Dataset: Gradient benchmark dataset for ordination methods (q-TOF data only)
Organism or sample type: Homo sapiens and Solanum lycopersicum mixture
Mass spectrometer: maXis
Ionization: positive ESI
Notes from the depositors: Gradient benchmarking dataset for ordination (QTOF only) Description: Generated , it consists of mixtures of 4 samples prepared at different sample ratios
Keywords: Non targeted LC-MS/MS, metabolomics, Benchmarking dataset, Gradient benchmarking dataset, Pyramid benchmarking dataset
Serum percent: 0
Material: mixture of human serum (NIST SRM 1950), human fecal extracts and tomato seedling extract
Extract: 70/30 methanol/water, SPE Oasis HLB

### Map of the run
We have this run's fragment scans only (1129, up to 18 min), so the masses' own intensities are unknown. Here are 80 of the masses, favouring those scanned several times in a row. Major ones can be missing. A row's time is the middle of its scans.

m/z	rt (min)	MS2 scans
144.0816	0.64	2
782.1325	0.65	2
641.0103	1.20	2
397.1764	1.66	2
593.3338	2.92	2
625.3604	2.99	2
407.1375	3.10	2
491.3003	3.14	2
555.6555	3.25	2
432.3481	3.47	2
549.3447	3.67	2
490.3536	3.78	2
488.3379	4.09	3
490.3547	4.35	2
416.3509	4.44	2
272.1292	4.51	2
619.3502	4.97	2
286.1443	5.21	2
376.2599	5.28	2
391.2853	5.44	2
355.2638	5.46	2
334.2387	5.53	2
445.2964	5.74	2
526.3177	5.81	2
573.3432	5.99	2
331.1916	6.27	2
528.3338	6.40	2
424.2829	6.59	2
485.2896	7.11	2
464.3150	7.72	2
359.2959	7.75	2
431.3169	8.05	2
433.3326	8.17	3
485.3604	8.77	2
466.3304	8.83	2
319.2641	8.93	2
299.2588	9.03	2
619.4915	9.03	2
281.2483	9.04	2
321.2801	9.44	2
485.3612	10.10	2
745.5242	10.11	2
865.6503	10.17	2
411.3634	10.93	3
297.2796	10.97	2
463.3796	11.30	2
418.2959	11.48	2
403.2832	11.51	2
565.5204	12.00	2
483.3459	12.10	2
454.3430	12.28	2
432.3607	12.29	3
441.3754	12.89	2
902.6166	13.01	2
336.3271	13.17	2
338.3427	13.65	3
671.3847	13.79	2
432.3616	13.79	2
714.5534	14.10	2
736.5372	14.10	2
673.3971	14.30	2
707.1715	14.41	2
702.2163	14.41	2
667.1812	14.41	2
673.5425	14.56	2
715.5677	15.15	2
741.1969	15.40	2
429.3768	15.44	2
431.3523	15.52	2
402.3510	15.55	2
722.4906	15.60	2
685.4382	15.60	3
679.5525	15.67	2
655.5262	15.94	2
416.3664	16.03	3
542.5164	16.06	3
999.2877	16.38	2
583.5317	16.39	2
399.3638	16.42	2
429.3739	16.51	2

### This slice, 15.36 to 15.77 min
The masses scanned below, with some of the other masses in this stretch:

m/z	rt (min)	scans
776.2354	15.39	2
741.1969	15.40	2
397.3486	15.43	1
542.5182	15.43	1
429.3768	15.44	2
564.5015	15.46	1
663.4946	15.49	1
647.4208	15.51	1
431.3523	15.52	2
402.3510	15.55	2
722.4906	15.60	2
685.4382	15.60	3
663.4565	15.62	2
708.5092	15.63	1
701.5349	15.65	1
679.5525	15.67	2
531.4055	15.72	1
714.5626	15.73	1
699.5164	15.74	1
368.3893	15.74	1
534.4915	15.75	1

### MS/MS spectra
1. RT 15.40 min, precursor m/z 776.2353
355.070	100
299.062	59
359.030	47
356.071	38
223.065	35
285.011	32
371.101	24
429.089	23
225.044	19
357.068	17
Reads as siloxane background ion. Estimated probability 0.95.

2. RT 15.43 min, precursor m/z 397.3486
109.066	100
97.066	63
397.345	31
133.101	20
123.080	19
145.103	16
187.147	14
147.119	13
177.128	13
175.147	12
Tentative composition C28H45O+. This scan alone may not settle the call. Estimated probability 0.85.
Fragment ions: 187.147: C14H19+; 177.128: C12H17O+; 175.147: C13H19+; 133.101: C10H13+; 123.080: C8H11O+; 109.066: C7H9O+
Ranked candidates for C28H44O [M+H]+: 0.10 C=CC(C)CCCC(C)C1CCC2C3CCC4=CC(=O)CCC4(C)C3CCC12C; 0.08 CC(C)=C(C)CCC(C)C1CCC2C3CCC4=CC(=O)CCC4(C)C3CCC12C; 0.06 Ergosta-4,24(28)-dien-3-one, C=C(CCC(C)C1CCC2C3CCC4=CC(=O)CCC4(C)C3CCC12C)C(C)C; 0.05 C=C(C)C(C)CCC(C)C1CCC2C3CCC4=CC(=O)CCC4(C)C3CCC12C; 0.04 CC(C)C(C)C=CC(C)C1CCC2C3CCC4=CC(=O)CCC4(C)C3CCC12C; 0.67 something else

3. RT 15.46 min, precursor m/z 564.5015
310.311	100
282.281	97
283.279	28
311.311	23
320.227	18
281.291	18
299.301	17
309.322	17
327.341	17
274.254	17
Tentative composition C35H66NO4+. This scan alone may not settle the call. Estimated probability 0.73.
Fragment ions: 310.311: C20H40NO+; 282.281: C18H36NO+; 274.254: C19H32N+

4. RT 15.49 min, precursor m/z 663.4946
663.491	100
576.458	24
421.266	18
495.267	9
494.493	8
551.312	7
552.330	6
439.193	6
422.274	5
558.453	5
Likely formula C36H68N2O7 ([M+Na]+, ion C36H68N2NaO7+). This scan alone may not settle the call. Estimated probability 0.75.
Fragment ions: 663.491: C36H68N2NaO7+ precursor; 576.458: C33H63NNaO5+; 494.493: C32H64NO2+; 421.266: C21H38N2NaO5+
Ranked candidates for C36H68N2O7 [M+Na]+: 0.21 CC(C)CCCCCCCCCCCC(=O)OC(CCCCCCCCCCC(C)C)CC(=O)NCC(=O)NC(CO)C(=O)O; 0.04 Topostin D (D640), CCCCCCCCCCCCCC(CC(=O)NCC(=O)NC(CO)C(=O)O)OC(=O)CCCCCCCCCCCC(C)C; 0.75 something else

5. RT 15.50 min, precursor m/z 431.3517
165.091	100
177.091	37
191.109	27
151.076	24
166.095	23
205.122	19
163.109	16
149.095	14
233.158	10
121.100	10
Tentative composition C28H47O3+. This scan alone may not settle the call. Estimated probability 0.85.
Fragment ions: 205.122: C13H17O2+; 177.091: C11H13O2+; 165.091: C10H13O2+; 151.076: C9H11O2+

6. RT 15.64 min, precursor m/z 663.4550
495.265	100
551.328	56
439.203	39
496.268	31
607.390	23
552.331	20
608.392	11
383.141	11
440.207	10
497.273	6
Neutral formula C42H63O4P ([M+H]+); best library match Tris(2,4-di-tert-butylphenyl)phosphate, SMILES CC(C)(C)c1cc(C(C)(C)C)ccc1OP(=O)(Oc1ccc(C(C)(C)C)cc1C(C)(C)C)Oc1ccc(C(C)(C)C)cc1C(C)(C)C.
Fragment ions: 607.390: C38H56O4P+; 551.328: C34H48O4P+; 495.265: C30H40O4P+; 439.203: C26H32O4P+; 383.141: C22H24O4P+

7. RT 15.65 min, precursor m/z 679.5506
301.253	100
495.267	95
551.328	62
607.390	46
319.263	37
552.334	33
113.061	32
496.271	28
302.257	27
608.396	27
No annotation.

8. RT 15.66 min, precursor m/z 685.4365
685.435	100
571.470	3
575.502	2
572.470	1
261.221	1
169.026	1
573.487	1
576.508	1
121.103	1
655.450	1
Appears at about the same time as scan 6, and together they fit one molecule, C42H63O4P, as [M+H]+ there and [M+Na]+ here. The ion is then C42H63NaO4P+.

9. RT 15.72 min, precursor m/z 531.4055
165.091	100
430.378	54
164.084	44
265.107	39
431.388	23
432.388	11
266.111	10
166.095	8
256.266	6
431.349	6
Likely vitamin e succinate, Cc1c(C)c2c(c(C)c1OC(=O)CCC(=O)O)CCC(C)(CCCC(C)CCCC(C)CCCC(C)C)O2 or a close isomer (C33H54O5, [M+H]+). Estimated probability 0.89. Class: Prenol lipids.
Fragment ions: 431.388: C29H51O2+; 265.107: C14H17O5+; 165.091: C10H13O2+; 164.084: C10H12O2+•

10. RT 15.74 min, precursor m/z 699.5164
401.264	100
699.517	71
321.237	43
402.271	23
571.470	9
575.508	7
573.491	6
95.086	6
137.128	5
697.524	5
Tentative composition C41H72NaO7+. This scan alone may not settle the call. Estimated probability 0.51.
Fragment ions: 699.517: C41H72NaO7+ precursor; 575.508: C37H67O4+; 573.491: C37H65O4+; 401.264: C23H38NaO4+; 95.086: C7H11+

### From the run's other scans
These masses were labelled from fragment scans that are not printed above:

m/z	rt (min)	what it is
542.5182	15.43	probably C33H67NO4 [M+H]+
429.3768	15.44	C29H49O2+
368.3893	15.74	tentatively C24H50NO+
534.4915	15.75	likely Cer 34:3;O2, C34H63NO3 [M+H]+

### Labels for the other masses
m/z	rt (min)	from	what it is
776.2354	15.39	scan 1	probably a siloxane background ion
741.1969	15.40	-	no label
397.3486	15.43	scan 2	tentatively C28H45O+
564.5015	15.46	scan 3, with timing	tentatively C35H66NO4+, though it may just be [M+Na]+ of the molecule that gives 542.5182 (C33H67NO4)
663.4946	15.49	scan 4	probably C36H68N2O7 [M+Na]+
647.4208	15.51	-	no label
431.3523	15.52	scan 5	tentatively C28H47O3+
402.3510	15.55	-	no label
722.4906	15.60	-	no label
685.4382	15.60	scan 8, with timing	probably [M+Na]+ of the molecule that gives 663.4565 (putatively Tris(2,4-di-tert-butylphenyl)phosphate), usually a lab contaminant
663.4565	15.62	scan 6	putatively Tris(2,4-di-tert-butylphenyl)phosphate, C42H63O4P [M+H]+, usually a lab contaminant
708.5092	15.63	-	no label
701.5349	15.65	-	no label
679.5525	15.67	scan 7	no label
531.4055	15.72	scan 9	likely vitamin e succinate or an isomer, C33H54O5 [M+H]+
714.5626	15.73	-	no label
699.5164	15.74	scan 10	tentatively C41H72NaO7+

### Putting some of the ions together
- At 15.62 min, 2 masses probably come from one molecule, putatively Tris(2,4-di-tert-butylphenyl)phosphate (C42H63O4P), usually a lab contaminant: 663.4565 [M+H]+ and 685.4382 [M+Na]+.